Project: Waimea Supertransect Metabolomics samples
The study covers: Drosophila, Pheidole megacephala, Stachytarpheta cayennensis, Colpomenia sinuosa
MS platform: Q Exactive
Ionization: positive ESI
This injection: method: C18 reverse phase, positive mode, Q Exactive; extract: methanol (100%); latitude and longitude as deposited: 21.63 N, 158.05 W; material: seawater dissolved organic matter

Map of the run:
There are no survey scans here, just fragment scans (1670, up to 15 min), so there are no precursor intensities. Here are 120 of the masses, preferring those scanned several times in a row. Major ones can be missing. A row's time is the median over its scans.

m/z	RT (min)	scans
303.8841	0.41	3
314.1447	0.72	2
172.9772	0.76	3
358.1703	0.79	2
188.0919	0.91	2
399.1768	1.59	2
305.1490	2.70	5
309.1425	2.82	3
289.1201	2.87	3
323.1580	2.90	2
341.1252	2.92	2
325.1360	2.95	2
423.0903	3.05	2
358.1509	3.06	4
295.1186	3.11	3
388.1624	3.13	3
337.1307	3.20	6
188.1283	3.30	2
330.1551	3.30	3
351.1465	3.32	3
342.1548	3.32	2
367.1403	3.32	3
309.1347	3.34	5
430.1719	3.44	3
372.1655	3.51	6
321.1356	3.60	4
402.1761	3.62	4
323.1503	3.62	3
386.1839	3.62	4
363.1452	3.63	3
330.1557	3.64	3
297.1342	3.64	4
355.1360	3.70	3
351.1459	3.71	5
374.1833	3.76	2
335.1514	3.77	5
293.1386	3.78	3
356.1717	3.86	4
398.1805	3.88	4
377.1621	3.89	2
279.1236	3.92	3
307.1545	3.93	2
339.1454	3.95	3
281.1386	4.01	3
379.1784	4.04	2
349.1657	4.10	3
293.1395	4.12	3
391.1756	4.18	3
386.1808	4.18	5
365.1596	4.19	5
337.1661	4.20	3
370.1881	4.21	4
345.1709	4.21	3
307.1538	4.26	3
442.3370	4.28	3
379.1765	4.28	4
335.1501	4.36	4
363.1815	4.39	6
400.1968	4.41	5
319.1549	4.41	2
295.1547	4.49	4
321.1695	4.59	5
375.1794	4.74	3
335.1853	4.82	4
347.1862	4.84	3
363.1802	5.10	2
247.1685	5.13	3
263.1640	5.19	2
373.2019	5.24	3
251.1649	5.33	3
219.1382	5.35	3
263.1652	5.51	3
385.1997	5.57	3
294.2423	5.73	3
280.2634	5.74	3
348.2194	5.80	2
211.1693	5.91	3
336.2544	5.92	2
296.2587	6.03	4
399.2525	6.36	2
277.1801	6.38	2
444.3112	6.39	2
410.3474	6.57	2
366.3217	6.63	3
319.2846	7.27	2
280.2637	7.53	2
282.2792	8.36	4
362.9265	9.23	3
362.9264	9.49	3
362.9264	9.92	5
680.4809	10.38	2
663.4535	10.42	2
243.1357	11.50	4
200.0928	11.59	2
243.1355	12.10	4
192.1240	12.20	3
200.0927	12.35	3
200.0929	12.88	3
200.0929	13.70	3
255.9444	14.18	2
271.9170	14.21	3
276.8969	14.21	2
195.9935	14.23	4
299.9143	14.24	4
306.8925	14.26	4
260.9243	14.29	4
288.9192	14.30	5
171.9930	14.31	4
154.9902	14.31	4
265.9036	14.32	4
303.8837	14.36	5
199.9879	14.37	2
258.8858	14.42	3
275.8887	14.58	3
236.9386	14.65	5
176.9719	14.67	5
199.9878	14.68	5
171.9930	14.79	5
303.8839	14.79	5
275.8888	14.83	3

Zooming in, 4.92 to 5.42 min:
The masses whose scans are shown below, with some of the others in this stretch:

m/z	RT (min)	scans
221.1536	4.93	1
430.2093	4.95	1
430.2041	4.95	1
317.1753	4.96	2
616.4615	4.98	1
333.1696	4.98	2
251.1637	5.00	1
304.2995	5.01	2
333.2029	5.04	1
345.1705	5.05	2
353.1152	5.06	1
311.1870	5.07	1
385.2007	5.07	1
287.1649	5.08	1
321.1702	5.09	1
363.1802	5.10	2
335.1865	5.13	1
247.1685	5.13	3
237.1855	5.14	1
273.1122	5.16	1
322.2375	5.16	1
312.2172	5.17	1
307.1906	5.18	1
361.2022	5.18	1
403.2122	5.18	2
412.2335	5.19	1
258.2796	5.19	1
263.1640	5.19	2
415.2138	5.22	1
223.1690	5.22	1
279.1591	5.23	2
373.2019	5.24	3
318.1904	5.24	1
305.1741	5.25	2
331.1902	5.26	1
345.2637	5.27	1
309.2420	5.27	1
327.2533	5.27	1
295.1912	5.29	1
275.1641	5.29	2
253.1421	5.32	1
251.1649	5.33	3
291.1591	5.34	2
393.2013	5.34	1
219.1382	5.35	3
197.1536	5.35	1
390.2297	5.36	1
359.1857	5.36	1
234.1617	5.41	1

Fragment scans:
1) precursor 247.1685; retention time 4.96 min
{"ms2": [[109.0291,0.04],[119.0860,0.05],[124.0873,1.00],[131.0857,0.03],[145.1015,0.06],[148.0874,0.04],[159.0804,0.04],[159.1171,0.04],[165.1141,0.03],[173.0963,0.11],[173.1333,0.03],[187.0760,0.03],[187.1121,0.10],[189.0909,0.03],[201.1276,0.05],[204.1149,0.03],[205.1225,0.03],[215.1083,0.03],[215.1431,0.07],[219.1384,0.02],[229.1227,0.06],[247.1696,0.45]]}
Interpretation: The ion is C16H23O2+.

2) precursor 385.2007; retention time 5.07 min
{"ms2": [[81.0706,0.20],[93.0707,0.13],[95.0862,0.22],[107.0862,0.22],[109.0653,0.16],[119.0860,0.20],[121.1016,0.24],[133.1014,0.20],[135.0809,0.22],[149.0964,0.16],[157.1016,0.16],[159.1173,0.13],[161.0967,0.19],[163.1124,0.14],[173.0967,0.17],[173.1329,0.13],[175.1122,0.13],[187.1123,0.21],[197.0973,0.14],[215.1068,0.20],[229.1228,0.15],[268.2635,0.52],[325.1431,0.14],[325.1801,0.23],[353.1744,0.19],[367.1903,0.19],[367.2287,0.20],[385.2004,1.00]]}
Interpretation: Likely formula C23H28O5 ([M+H]+, ion C23H29O5+). (p = 0.74).
Peak formulas, by exact mass:
- m/z 81.0706 C6H9+
- m/z 93.0707 C7H9+
- m/z 95.0862 C7H11+
- m/z 107.0862 C8H11+
- m/z 109.0653 C7H9O+
- m/z 119.0860 C9H11+
- m/z 121.1016 C9H13+
- m/z 133.1014 C10H13+
- m/z 135.0809 C9H11O+
- m/z 149.0964 C10H13O+
- m/z 157.1016 C12H13+
- m/z 159.1173 C12H15+
- m/z 161.0967 C11H13O+
- m/z 163.1124 C11H15O+
- m/z 173.0967 C12H13O+
- m/z 173.1329 C13H17+
- m/z 175.1122 C12H15O+
- m/z 187.1123 C13H15O+ loss of C10H14O4
- m/z 197.0973 C14H13O+ loss of C9H16O4
- m/z 215.1068 C14H15O2+ loss of C9H14O3
- m/z 229.1228 C15H17O2+ loss of C8H12O3
- m/z 325.1431 C20H21O4+ loss of C3H8O
- m/z 325.1801 C21H25O3+ loss of C2H4O2
- m/z 353.1744 C22H25O4+ loss of CH4O
- m/z 367.1903 C23H27O4+ loss of H2O
- m/z 385.2004 precursor

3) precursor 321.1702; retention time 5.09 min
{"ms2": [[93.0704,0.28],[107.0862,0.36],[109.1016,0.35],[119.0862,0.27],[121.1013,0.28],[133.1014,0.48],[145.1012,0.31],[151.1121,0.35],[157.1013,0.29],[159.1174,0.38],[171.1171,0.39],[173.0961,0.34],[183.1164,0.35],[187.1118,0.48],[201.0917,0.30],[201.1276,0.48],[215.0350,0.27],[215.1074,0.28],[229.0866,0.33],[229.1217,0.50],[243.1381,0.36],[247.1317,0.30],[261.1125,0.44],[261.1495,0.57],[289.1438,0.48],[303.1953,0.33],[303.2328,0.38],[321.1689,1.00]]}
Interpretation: Likely formula C18H24O5 ([M+H]+, ion C18H25O5+). (p = 0.82).
Peak formulas, by exact mass:
- m/z 93.0704 C7H9+
- m/z 107.0862 C8H11+
- m/z 109.1016 C8H13+
- m/z 119.0862 C9H11+
- m/z 121.1013 C9H13+
- m/z 133.1014 C10H13+ loss of C8H12O5
- m/z 145.1012 C11H13+ loss of C7H12O5
- m/z 151.1121 C10H15O+ loss of C8H10O4
- m/z 157.1013 C12H13+ loss of C6H12O5
- m/z 159.1174 C12H15+ loss of C6H10O5
- m/z 171.1171 C13H15+ loss of C5H10O5
- m/z 173.0961 C12H13O+ loss of C6H12O4
- m/z 183.1164 C14H15+ loss of C4H10O5
- m/z 187.1118 C13H15O+ loss of C5H10O4
- m/z 201.0917 C13H13O2+ loss of C5H12O3
- m/z 201.1276 C14H17O+ loss of C4H8O4
- m/z 215.1074 C14H15O2+ loss of C4H10O3
- m/z 229.1217 C15H17O2+ loss of C3H8O3
- m/z 243.1381 C16H19O2+ loss of C2H6O3
- m/z 261.1125 C15H17O4+ loss of C3H8O
- m/z 261.1495 C16H21O3+ loss of C2H4O2
- m/z 289.1438 C17H21O4+ loss of CH4O
- m/z 321.1689 precursor

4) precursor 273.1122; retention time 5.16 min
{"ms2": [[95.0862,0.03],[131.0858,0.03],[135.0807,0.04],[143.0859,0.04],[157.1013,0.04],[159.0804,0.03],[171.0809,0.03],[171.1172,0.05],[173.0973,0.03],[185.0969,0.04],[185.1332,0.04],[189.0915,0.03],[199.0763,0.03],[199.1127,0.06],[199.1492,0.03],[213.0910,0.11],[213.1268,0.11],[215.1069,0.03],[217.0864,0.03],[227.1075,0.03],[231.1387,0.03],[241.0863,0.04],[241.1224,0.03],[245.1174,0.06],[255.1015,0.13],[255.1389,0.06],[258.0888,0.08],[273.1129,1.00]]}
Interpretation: The ion is C16H17O4+. (p = 1.00).
Peak formulas, by exact mass:
- m/z 95.0862 C7H11+ loss of C9H6O4
- m/z 131.0858 C10H11+ loss of C6H6O4
- m/z 135.0807 C9H11O+ loss of C7H6O3
- m/z 143.0859 C11H11+ loss of C5H6O4
- m/z 157.1013 C12H13+ loss of C4H4O4
- m/z 159.0804 C11H11O+ loss of C5H6O3
- m/z 171.0809 C12H11O+ loss of C4H6O3
- m/z 171.1172 C13H15+ loss of C3H2O4
- m/z 173.0973 C12H13O+ loss of C4H4O3
- m/z 185.0969 C13H13O+ loss of C3H4O3
- m/z 185.1332 C14H17+ loss of C2O4
- m/z 189.0915 C12H13O2+ loss of C4H4O2
- m/z 199.0763 C13H11O2+ loss of C3H6O2
- m/z 199.1127 C14H15O+ loss of C2H2O3
- m/z 213.0910 C14H13O2+ loss of C2H4O2
- m/z 215.1069 C14H15O2+ loss of C2H2O2
- m/z 217.0864 C13H13O3+ loss of C3H4O
- m/z 227.1075 C15H15O2+ loss of CH2O2
- m/z 241.0863 C15H13O3+ loss of CH4O
- m/z 245.1174 C15H17O3+ loss of CO
- m/z 255.1015 C16H15O3+ loss of H2O
- m/z 258.0888 C15H14O4+•
- m/z 273.1129 precursor

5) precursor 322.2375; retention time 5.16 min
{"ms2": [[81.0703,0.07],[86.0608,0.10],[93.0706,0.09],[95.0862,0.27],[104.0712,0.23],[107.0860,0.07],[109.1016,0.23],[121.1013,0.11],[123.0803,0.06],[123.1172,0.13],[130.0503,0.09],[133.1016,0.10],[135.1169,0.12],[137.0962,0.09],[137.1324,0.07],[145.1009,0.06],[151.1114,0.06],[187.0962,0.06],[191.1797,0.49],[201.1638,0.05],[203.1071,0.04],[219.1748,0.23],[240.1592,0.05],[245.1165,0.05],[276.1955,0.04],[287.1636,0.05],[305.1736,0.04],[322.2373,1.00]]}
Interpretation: The ion is C19H32NO3+. (p = 1.00).
Peak formulas, by exact mass:
- m/z 81.0703 C6H9+
- m/z 86.0608 C4H8NO+
- m/z 93.0706 C7H9+
- m/z 95.0862 C7H11+
- m/z 104.0712 C4H10NO2+
- m/z 107.0860 C8H11+
- m/z 109.1016 C8H13+
- m/z 121.1013 C9H13+
- m/z 123.0803 C8H11O+ loss of C11H21NO2
- m/z 123.1172 C9H15+ loss of C10H17NO3
- m/z 130.0503 C5H8NO3+ loss of C14H24
- m/z 133.1016 C10H13+ loss of C9H19NO3
- m/z 135.1169 C10H15+ loss of C9H17NO3
- m/z 137.0962 C9H13O+ loss of C10H19NO2
- m/z 137.1324 C10H17+ loss of C9H15NO3
- m/z 145.1009 C11H13+ loss of C8H19NO3
- m/z 151.1114 C10H15O+ loss of C9H17NO2
- m/z 191.1797 C14H23+ loss of C5H9NO3
- m/z 201.1638 C15H21+ loss of C4H11NO3
- m/z 219.1748 C15H23O+ loss of C4H9NO2
- m/z 240.1592 C13H22NO3+ loss of C6H10
- m/z 276.1955 C17H26NO2+ loss of C2H6O
- m/z 322.2373 precursor

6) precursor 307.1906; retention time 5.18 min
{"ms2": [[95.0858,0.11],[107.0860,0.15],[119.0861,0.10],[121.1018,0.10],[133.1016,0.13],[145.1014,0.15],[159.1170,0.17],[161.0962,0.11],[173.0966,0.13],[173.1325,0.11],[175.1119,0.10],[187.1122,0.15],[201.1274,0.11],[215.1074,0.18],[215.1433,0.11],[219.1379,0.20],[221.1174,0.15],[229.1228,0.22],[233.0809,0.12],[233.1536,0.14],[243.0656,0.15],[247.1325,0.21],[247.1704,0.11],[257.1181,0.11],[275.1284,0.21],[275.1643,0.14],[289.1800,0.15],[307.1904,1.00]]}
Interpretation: The ion is C18H27O4+. (p = 0.91).
Peak formulas, by exact mass:
- m/z 95.0858 C7H11+
- m/z 107.0860 C8H11+
- m/z 119.0861 C9H11+ loss of C9H16O4
- m/z 121.1018 C9H13+ loss of C9H14O4
- m/z 133.1016 C10H13+ loss of C8H14O4
- m/z 145.1014 C11H13+ loss of C7H14O4
- m/z 159.1170 C12H15+ loss of C6H12O4
- m/z 161.0962 C11H13O+ loss of C7H14O3
- m/z 173.0966 C12H13O+ loss of C6H14O3
- m/z 173.1325 C13H17+ loss of C5H10O4
- m/z 175.1119 C12H15O+ loss of C6H12O3
- m/z 187.1122 C13H15O+ loss of C5H12O3
- m/z 201.1274 C14H17O+ loss of C4H10O3
- m/z 215.1433 C15H19O+ loss of C3H8O3
- m/z 219.1379 C14H19O2+ loss of C4H8O2
- m/z 221.1174 C13H17O3+ loss of C5H10O
- m/z 229.1228 C15H17O2+
- m/z 233.1536 C15H21O2+ loss of C3H6O2
- m/z 247.1325 C15H19O3+ loss of C3H8O
- m/z 247.1704 C16H23O2+ loss of C2H4O2
- m/z 275.1643 C17H23O3+ loss of CH4O
- m/z 289.1800 C18H25O3+ loss of H2O
- m/z 307.1904 precursor

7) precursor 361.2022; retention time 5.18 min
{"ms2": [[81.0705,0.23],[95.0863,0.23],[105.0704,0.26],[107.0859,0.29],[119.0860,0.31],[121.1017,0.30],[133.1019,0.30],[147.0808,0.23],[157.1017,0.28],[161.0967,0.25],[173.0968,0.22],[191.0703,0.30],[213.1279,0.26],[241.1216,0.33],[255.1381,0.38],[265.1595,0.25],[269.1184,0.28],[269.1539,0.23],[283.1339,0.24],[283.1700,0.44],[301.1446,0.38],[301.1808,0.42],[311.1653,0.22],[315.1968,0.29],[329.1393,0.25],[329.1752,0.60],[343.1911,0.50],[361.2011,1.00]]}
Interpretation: The ion is C21H29O5+. (p = 1.00).
Peak formulas, by exact mass:
- m/z 81.0705 C6H9+
- m/z 95.0863 C7H11+
- m/z 105.0704 C8H9+
- m/z 107.0859 C8H11+
- m/z 119.0860 C9H11+
- m/z 121.1017 C9H13+
- m/z 133.1019 C10H13+
- m/z 147.0808 C10H11O+
- m/z 157.1017 C12H13+
- m/z 161.0967 C11H13O+
- m/z 173.0968 C12H13O+ loss of C9H16O4
- m/z 191.0703 C11H11O3+ loss of C10H18O2
- m/z 213.1279 C15H17O+ loss of C6H12O4
- m/z 241.1216 C16H17O2+ loss of C5H12O3
- m/z 255.1381 C17H19O2+ loss of C4H10O3
- m/z 265.1595 C19H21O+
- m/z 269.1539 C18H21O2+ loss of C3H8O3
- m/z 283.1339 C18H19O3+
- m/z 283.1700 C19H23O2+ loss of C2H6O3
- m/z 301.1446 C18H21O4+ loss of C3H8O
- m/z 301.1808 C19H25O3+ loss of C2H4O2
- m/z 311.1653 C20H23O3+
- m/z 315.1968 C20H27O3+ loss of CH2O2
- m/z 329.1752 C20H25O4+ loss of CH4O
- m/z 343.1911 C21H27O4+ loss of H2O
- m/z 361.2011 precursor

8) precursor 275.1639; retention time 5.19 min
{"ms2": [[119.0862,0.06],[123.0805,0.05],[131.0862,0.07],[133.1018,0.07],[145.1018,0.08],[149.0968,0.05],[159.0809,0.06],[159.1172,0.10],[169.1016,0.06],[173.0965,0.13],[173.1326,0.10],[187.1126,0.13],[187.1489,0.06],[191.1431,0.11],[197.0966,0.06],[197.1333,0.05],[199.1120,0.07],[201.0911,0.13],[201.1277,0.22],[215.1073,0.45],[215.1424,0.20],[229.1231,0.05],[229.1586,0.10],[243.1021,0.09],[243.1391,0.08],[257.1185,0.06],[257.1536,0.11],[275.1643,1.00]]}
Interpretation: The ion is C17H23O3+. (p = 1.00).
Peak formulas, by exact mass:
- m/z 119.0862 C9H11+ loss of C8H12O3
- m/z 123.0805 C8H11O+ loss of C9H12O2
- m/z 131.0862 C10H11+ loss of C7H12O3
- m/z 133.1018 C10H13+ loss of C7H10O3
- m/z 145.1018 C11H13+ loss of C6H10O3
- m/z 149.0968 C10H13O+ loss of C7H10O2
- m/z 159.0809 C11H11O+ loss of C6H12O2
- m/z 159.1172 C12H15+ loss of C5H8O3
- m/z 169.1016 C13H13+ loss of C4H10O3
- m/z 173.0965 C12H13O+ loss of C5H10O2
- m/z 173.1326 C13H17+ loss of C4H6O3
- m/z 187.1126 C13H15O+ loss of C4H8O2
- m/z 187.1489 C14H19+ loss of C3H4O3
- m/z 191.1431 C13H19O+ loss of C4H4O2
- m/z 197.0966 C14H13O+
- m/z 197.1333 C15H17+ loss of C2H6O3
- m/z 199.1120 C14H15O+ loss of C3H8O2
- m/z 201.0911 C13H13O2+ loss of C4H10O
- m/z 201.1277 C14H17O+ loss of C3H6O2
- m/z 215.1073 C14H15O2+ loss of C3H8O
- m/z 215.1424 C15H19O+ loss of C2H4O2
- m/z 229.1231 C15H17O2+ loss of C2H6O
- m/z 229.1586 C16H21O+ loss of CH2O2
- m/z 243.1391 C16H19O2+ loss of CH4O
- m/z 257.1536 C17H21O2+ loss of H2O
- m/z 275.1643 precursor

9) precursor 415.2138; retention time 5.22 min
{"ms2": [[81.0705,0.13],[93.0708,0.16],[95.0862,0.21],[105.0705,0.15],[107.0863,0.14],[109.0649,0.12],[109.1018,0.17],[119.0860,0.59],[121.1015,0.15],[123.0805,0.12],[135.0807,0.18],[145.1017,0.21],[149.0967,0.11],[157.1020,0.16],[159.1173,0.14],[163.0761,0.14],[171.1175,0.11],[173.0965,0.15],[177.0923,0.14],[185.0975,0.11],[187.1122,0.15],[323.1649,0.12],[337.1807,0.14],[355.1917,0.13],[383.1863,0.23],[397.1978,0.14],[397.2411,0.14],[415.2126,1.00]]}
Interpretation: Likely Eplerenone, COC(=O)C1CC2=CC(=O)CCC2(C)C23OC2CC2(C)C(CCC24CCC(=O)O4)C13 (C24H30O6, [M+H]+). A better scan would help confirm this. (p = 0.71).
Structure candidates for C24H30O6 [M+H]+, most likely first:
- 0.71 Eplerenone, COC(=O)C1CC2=CC(=O)CCC2(C)C23OC2CC2(C)C(CCC24CCC(=O)O4)C13
- 0.05 COC(=O)C1CC2=CC(=O)CCC2(C)C2C3OC3C3(C)C(CCC34CCC(=O)O4)C12
- 0.24 other
Peak formulas, by exact mass:
- m/z 81.0705 C6H9+
- m/z 93.0708 C7H9+
- m/z 95.0862 C7H11+
- m/z 105.0705 C8H9+
- m/z 107.0863 C8H11+
- m/z 109.0649 C7H9O+
- m/z 109.1018 C8H13+
- m/z 119.0860 C9H11+
- m/z 121.1015 C9H13+
- m/z 123.0805 C8H11O+
- m/z 135.0807 C9H11O+
- m/z 145.1017 C11H13+
- m/z 149.0967 C10H13O+
- m/z 157.1020 C12H13+
- m/z 159.1173 C12H15+
- m/z 163.0761 C10H11O2+
- m/z 171.1175 C13H15+
- m/z 173.0965 C12H13O+
- m/z 177.0923 C11H13O2+
- m/z 185.0975 C13H13O+
- m/z 187.1122 C13H15O+
- m/z 323.1649 C21H23O3+ loss of C3H8O3
- m/z 337.1807 C22H25O3+ loss of C2H6O3
- m/z 355.1917 C22H27O4+ loss of C2H4O2
- m/z 383.1863 C23H27O5+ loss of CH4O
- m/z 415.2126 precursor

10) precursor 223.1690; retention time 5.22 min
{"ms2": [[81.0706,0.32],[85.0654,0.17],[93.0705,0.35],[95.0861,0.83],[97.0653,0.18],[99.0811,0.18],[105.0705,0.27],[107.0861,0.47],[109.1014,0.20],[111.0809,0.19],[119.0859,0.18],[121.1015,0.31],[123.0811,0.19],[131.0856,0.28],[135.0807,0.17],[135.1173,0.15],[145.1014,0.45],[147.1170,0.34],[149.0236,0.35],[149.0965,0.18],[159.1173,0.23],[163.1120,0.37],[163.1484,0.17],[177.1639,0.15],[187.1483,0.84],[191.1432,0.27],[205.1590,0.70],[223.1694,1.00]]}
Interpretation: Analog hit: 5-hydroxyculmorin | CC1(C)C(O)CCC2(C)C3C(O)CC2(C)C(O)C31 | [M+H-H2O]+ | delta -14.0157 | -CH2. 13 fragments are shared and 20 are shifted. That gives C14H23O2+. The formula is firmer than the structure.
Peak formulas, by exact mass:
- m/z 81.0706 C6H9+ loss of C8H14O2
- m/z 85.0654 C5H9O+ loss of C9H14O
- m/z 93.0705 C7H9+ loss of C7H14O2
- m/z 95.0861 C7H11+ loss of C7H12O2
- m/z 97.0653 C6H9O+ loss of C8H14O
- m/z 99.0811 C6H11O+ loss of C8H12O
- m/z 105.0705 C8H9+ loss of C6H14O2
- m/z 107.0861 C8H11+ loss of C6H12O2
- m/z 109.1014 C8H13+ loss of C6H10O2
- m/z 111.0809 C7H11O+ loss of C7H12O
- m/z 119.0859 C9H11+ loss of C5H12O2
- m/z 121.1015 C9H13+ loss of C5H10O2
- m/z 123.0811 C8H11O+ loss of C6H12O
- m/z 135.0807 C9H11O+ loss of C5H12O
- m/z 135.1173 C10H15+ loss of C4H8O2
- m/z 145.1014 C11H13+
- m/z 147.1170 C11H15+ loss of C3H8O2
- m/z 149.0965 C10H13O+ loss of C4H10O
- m/z 159.1173 C12H15+
- m/z 163.1120 C11H15O+ loss of C3H8O
- m/z 163.1484 C12H19+ loss of C2H4O2
- m/z 177.1639 C13H21+ loss of CH2O2
- m/z 187.1483 C14H19+ loss of 2 H2O
- m/z 205.1590 C14H21O+ loss of H2O
- m/z 223.1694 precursor

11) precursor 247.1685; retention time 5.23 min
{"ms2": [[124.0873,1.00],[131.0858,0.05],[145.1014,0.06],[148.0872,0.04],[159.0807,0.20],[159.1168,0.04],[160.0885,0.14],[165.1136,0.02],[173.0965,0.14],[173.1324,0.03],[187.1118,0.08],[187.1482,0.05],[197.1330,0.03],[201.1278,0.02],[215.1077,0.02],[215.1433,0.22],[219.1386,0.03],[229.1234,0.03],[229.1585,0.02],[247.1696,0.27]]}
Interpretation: The ion is C16H23O2+.

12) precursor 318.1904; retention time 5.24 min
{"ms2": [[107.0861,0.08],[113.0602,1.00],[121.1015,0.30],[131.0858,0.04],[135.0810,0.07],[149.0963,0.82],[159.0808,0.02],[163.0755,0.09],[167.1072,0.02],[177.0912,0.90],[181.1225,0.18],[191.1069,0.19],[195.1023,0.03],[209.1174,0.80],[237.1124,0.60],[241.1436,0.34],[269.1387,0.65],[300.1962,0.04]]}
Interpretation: Likely formula C15H24O6 ([M+NH4]+, ion C15H28NO6+). (p = 1.00).
Peak formulas, by exact mass:
- m/z 107.0861 C8H11+
- m/z 113.0602 C6H9O2+
- m/z 121.1015 C9H13+ loss of C6H15NO6
- m/z 131.0858 C10H11+
- m/z 135.0810 C9H11O+
- m/z 149.0963 C10H13O+
- m/z 163.0755 C10H11O2+
- m/z 181.1225 C11H17O2+ loss of C4H11NO4
- m/z 191.1069 C12H15O2+
- m/z 209.1174 C12H17O3+
- m/z 237.1124 C13H17O4+
- m/z 241.1436 C13H21O4+ loss of C2H7NO2
- m/z 269.1387 C14H21O5+

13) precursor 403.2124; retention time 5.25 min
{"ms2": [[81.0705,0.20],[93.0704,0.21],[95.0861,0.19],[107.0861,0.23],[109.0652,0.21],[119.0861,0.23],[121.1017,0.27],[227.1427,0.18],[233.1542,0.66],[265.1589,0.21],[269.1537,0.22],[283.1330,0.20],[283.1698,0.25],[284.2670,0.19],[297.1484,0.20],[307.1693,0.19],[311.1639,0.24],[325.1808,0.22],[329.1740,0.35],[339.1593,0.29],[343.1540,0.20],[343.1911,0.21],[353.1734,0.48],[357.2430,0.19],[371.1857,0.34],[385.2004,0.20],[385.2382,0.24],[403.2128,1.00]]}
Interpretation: The ion is C23H31O6+. A better scan would help confirm this. (p = 0.98).
Peak formulas, by exact mass:
- m/z 81.0705 C6H9+
- m/z 93.0704 C7H9+
- m/z 95.0861 C7H11+
- m/z 107.0861 C8H11+
- m/z 109.0652 C7H9O+
- m/z 119.0861 C9H11+
- m/z 121.1017 C9H13+
- m/z 227.1427 C16H19O+ loss of C7H12O5
- m/z 233.1542 C15H21O2+ loss of C8H10O4
- m/z 265.1589 C19H21O+ loss of C4H10O5
- m/z 269.1537 C18H21O2+ loss of C5H10O4
- m/z 283.1330 C18H19O3+ loss of C5H12O3
- m/z 283.1698 C19H23O2+ loss of C4H8O4
- m/z 297.1484 C19H21O3+ loss of C4H10O3
- m/z 307.1693 C21H23O2+
- m/z 311.1639 C20H23O3+ loss of C3H8O3
- m/z 325.1808 C21H25O3+ loss of C2H6O3
- m/z 329.1740 C20H25O4+ loss of C3H6O2
- m/z 339.1593 C21H23O4+
- m/z 343.1540 C20H23O5+ loss of C3H8O
- m/z 343.1911 C21H27O4+ loss of C2H4O2
- m/z 371.1857 C22H27O5+ loss of CH4O
- m/z 385.2004 C23H29O5+ loss of H2O
- m/z 403.2128 precursor

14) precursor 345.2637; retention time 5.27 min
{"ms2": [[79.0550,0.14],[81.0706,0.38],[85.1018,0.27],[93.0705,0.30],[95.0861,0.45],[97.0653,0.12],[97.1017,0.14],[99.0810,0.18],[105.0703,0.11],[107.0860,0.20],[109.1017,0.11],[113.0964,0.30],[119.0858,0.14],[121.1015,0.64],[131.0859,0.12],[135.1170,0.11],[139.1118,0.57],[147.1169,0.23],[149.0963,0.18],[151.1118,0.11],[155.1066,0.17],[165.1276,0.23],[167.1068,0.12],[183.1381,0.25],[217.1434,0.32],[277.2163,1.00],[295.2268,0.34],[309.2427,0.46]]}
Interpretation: Tentatively the lipid FA 18:1;O3 methyl ester (C19H36O5, [M+H]+). (p = 0.53).
Peak formulas, by exact mass:
- m/z 79.0550 C6H7+
- m/z 81.0706 C6H9+
- m/z 85.1018 C6H13+
- m/z 93.0705 C7H9+
- m/z 95.0861 C7H11+
- m/z 97.0653 C6H9O+
- m/z 97.1017 C7H13+
- m/z 99.0810 C6H11O+
- m/z 105.0703 C8H9+
- m/z 107.0860 C8H11+
- m/z 109.1017 C8H13+
- m/z 113.0964 C7H13O+
- m/z 119.0858 C9H11+
- m/z 121.1015 C9H13+
- m/z 131.0859 C10H11+
- m/z 135.1170 C10H15+
- m/z 139.1118 C9H15O+
- m/z 147.1169 C11H15+
- m/z 149.0963 C10H13O+
- m/z 151.1118 C10H15O+
- m/z 155.1066 C9H15O2+ loss of C10H22O3
- m/z 165.1276 C11H17O+
- m/z 167.1068 C10H15O2+
- m/z 183.1381 C11H19O2+ loss of C8H18O3
- m/z 217.1434 C11H21O4+ loss of C8H16O
- m/z 277.2163 C18H29O2+
- m/z 295.2268 C18H31O3+
- m/z 309.2427 C19H33O3+ loss of 2 H2O

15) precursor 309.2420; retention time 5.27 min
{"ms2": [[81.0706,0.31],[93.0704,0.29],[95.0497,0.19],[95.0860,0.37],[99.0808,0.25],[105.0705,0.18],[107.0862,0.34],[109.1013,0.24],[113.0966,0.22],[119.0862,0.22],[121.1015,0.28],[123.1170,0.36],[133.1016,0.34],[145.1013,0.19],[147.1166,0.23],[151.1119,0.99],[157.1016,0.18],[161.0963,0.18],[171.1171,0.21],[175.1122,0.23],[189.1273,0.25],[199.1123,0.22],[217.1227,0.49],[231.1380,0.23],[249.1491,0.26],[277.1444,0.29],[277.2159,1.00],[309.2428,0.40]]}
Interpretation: Comes out with scan 14, and the two masses fit one molecule, C19H36O5, as [M+H]+ there and [M+H-2H2O]+ here. The ion is then C19H33O3+.
Peak formulas, by exact mass:
- m/z 81.0706 C6H9+
- m/z 93.0704 C7H9+
- m/z 95.0497 C6H7O+
- m/z 95.0860 C7H11+
- m/z 99.0808 C6H11O+
- m/z 105.0705 C8H9+
- m/z 107.0862 C8H11+
- m/z 109.1013 C8H13+
- m/z 113.0966 C7H13O+ loss of C12H20O2
- m/z 119.0862 C9H11+ loss of C10H22O3
- m/z 121.1015 C9H13+ loss of C10H20O3
- m/z 123.1170 C9H15+ loss of C10H18O3
- m/z 133.1016 C10H13+ loss of C9H20O3
- m/z 145.1013 C11H13+
- m/z 147.1166 C11H15+ loss of C8H18O3
- m/z 151.1119 C10H15O+ loss of C9H18O2
- m/z 157.1016 C12H13+
- m/z 161.0963 C11H13O+
- m/z 277.2159 C18H29O2+ loss of CH4O
- m/z 309.2428 precursor

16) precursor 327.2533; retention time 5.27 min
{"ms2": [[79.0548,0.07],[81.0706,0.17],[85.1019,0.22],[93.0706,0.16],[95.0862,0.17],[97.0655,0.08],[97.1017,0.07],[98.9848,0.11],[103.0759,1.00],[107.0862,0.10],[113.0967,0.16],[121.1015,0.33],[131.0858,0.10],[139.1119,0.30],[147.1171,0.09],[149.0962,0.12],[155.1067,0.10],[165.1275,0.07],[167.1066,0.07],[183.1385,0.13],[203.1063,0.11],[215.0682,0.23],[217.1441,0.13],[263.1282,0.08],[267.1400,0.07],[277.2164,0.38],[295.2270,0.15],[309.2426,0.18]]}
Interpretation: Elutes with scan 14, and together they fit one molecule, C19H36O5, as [M+H]+ there and [M+H-H2O]+ here. The ion is then C19H35O4+.
Peak formulas, by exact mass:
- m/z 79.0548 C6H7+
- m/z 81.0706 C6H9+
- m/z 85.1019 C6H13+
- m/z 93.0706 C7H9+
- m/z 95.0862 C7H11+
- m/z 97.0655 C6H9O+
- m/z 97.1017 C7H13+
- m/z 103.0759 C5H11O2+
- m/z 107.0862 C8H11+
- m/z 113.0967 C7H13O+
- m/z 121.1015 C9H13+
- m/z 131.0858 C10H11+
- m/z 139.1119 C9H15O+ loss of C10H20O3
- m/z 147.1171 C11H15+
- m/z 149.0962 C10H13O+
- m/z 155.1067 C9H15O2+ loss of C10H20O2
- m/z 165.1275 C11H17O+ loss of C8H18O3
- m/z 167.1066 C10H15O2+ loss of C9H20O2
- m/z 183.1385 C11H19O2+ loss of C8H16O2
- m/z 217.1441 C11H21O4+ loss of C8H14
- m/z 277.2164 C18H29O2+
- m/z 295.2270 C18H31O3+ loss of CH4O
- m/z 309.2426 C19H33O3+ loss of H2O

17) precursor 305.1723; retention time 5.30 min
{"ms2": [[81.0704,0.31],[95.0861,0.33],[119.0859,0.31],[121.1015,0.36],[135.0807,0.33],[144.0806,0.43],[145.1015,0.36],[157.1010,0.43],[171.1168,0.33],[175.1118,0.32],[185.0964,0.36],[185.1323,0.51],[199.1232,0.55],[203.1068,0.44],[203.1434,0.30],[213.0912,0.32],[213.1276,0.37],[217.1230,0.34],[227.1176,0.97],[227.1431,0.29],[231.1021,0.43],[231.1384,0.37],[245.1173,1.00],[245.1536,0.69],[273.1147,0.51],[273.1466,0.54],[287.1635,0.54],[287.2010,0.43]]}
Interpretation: Losses from the precursor: H2O to 287.1635, CH4O to 273.1466, C2H4O2 to 245.1536. Small ions: 121.1015 C9H13+, 119.0859 C9H11+, 95.0861 C7H11+, 81.0704 C6H9+.

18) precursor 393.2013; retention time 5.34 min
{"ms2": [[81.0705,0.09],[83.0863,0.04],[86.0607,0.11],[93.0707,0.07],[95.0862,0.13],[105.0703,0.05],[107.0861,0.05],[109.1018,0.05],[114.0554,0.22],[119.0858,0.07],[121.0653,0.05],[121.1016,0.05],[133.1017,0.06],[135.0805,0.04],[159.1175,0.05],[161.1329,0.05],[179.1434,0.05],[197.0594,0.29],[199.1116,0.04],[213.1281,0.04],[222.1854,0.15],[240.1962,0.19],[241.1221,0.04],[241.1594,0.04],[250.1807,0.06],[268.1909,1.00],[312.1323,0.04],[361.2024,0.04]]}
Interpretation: Ranked ion formulas (unconfirmed): C20H29N2O6+, score 0.11. Small ions: 161.1329 C12H17+, 133.1017 C10H13+, 119.0858 C9H11+, 114.0554 C5H8NO2+, 107.0861 C8H11+, 95.0862 C7H11+, 93.0707 C7H9+, 86.0607 C4H8NO+, 81.0705 C6H9+.

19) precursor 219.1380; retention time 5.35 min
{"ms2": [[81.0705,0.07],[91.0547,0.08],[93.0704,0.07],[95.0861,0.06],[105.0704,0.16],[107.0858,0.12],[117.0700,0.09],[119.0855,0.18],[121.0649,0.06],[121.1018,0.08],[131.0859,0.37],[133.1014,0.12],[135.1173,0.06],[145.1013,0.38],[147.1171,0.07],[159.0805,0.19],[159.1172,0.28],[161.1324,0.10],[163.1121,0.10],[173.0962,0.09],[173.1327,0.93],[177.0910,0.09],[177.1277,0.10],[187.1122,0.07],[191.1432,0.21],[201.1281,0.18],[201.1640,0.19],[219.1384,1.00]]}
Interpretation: The ion is C14H19O2+. (p = 1.00).
Peak formulas, by exact mass:
- m/z 81.0705 C6H9+ loss of C8H10O2
- m/z 91.0547 C7H7+ loss of C7H12O2
- m/z 93.0704 C7H9+ loss of C7H10O2
- m/z 95.0861 C7H11+ loss of C7H8O2
- m/z 105.0704 C8H9+ loss of C6H10O2
- m/z 107.0858 C8H11+ loss of C6H8O2
- m/z 117.0700 C9H9+ loss of C5H10O2
- m/z 119.0855 C9H11+ loss of C5H8O2
- m/z 121.0649 C8H9O+ loss of C6H10O
- m/z 121.1018 C9H13+ loss of C5H6O2
- m/z 131.0859 C10H11+ loss of C4H8O2
- m/z 133.1014 C10H13+ loss of C4H6O2
- m/z 135.1173 C10H15+ loss of C4H4O2
- m/z 145.1013 C11H13+ loss of C3H6O2
- m/z 147.1171 C11H15+ loss of C3H4O2
- m/z 159.0805 C11H11O+ loss of C3H8O
- m/z 159.1172 C12H15+ loss of C2H4O2
- m/z 161.1324 C12H17+ loss of C2H2O2
- m/z 163.1121 C11H15O+ loss of C3H4O
- m/z 173.0962 C12H13O+ loss of C2H6O
- m/z 173.1327 C13H17+ loss of CH2O2
- m/z 177.0910 C11H13O2+ loss of C3H6
- m/z 177.1277 C12H17O+ loss of C2H2O
- m/z 187.1122 C13H15O+ loss of CH4O
- m/z 191.1432 C13H19O+ loss of CO
- m/z 201.1281 C14H17O+ loss of H2O
- m/z 219.1384 precursor

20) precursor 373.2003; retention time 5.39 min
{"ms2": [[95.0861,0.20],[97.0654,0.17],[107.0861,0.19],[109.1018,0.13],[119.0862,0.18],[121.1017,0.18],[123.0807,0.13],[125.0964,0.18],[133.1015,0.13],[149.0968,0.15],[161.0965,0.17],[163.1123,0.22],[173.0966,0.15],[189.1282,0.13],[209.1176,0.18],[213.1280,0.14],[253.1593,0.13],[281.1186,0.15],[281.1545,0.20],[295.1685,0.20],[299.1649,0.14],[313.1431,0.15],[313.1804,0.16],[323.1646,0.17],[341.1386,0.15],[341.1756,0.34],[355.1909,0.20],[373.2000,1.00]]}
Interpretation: The ion is C22H29O5+. (p = 1.00).
Peak formulas, by exact mass:
- m/z 95.0861 C7H11+
- m/z 97.0654 C6H9O+
- m/z 107.0861 C8H11+
- m/z 109.1018 C8H13+
- m/z 119.0862 C9H11+
- m/z 121.1017 C9H13+
- m/z 123.0807 C8H11O+
- m/z 125.0964 C8H13O+
- m/z 133.1015 C10H13+
- m/z 149.0968 C10H13O+
- m/z 161.0965 C11H13O+
- m/z 163.1123 C11H15O+
- m/z 173.0966 C12H13O+
- m/z 189.1282 C13H17O+ loss of C9H12O4
- m/z 209.1176 C12H17O3+ loss of C10H12O2
- m/z 213.1280 C15H17O+ loss of C7H12O4
- m/z 253.1593 C18H21O+ loss of C4H8O4
- m/z 281.1545 C19H21O2+ loss of C3H8O3
- m/z 295.1685 C20H23O2+ loss of C2H6O3
- m/z 299.1649 C19H23O3+ loss of C3H6O2
- m/z 313.1431 C19H21O4+ loss of C3H8O
- m/z 313.1804 C20H25O3+ loss of C2H4O2
- m/z 323.1646 C21H23O3+
- m/z 341.1756 C21H25O4+ loss of CH4O
- m/z 355.1909 C22H27O4+ loss of H2O
- m/z 373.2000 precursor

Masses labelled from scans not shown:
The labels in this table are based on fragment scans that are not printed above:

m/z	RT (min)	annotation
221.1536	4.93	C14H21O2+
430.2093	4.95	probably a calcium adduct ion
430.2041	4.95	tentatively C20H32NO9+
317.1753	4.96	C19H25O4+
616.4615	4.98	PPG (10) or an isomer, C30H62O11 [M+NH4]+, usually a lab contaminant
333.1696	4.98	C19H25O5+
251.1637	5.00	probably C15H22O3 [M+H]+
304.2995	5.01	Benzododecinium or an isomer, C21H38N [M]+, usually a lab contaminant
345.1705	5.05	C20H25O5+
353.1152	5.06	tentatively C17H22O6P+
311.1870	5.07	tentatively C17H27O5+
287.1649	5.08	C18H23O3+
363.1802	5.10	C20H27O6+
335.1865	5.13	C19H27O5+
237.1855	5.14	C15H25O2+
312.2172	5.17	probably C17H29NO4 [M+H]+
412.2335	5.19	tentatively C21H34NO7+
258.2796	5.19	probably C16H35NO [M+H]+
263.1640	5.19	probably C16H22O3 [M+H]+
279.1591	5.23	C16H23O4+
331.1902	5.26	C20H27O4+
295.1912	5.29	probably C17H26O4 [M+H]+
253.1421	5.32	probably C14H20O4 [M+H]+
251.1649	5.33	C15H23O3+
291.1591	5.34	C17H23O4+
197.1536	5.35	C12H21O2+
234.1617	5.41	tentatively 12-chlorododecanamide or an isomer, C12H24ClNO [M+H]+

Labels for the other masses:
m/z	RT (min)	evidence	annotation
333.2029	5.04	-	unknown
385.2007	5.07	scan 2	probably C23H28O5 [M+H]+
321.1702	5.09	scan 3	probably C18H24O5 [M+H]+
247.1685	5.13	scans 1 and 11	probably C16H23O2+
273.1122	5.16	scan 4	C16H17O4+
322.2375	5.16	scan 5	C19H32NO3+
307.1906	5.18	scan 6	C18H27O4+
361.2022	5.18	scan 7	C21H29O5+
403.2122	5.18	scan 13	probably C23H31O6+
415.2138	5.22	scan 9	likely Eplerenone, C24H30O6 [M+H]+
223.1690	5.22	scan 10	C14H23O2+
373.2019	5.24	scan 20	C22H29O5+
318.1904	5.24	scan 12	probably C15H24O6 [M+NH4]+
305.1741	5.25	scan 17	unknown
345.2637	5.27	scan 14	tentatively FA 18:1;O3 methyl ester, C19H36O5 [M+H]+
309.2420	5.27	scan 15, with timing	probably [M+H-2H2O]+ of the molecule that gives 345.2637 (tentatively FA 18:1;O3 methyl ester)
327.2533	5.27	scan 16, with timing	probably [M+H-H2O]+ of the molecule that gives 345.2637 (tentatively FA 18:1;O3 methyl ester)
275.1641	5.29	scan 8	C17H23O3+
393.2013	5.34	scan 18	unknown
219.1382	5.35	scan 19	C14H19O2+
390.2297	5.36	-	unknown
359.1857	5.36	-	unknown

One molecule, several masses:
- At 5.27 min, 3 masses probably come from one molecule, tentatively FA 18:1;O3 methyl ester (C19H36O5): 345.2637 [M+H]+, 327.2533 [M+H-H2O]+ and 309.2420 [M+H-2H2O]+.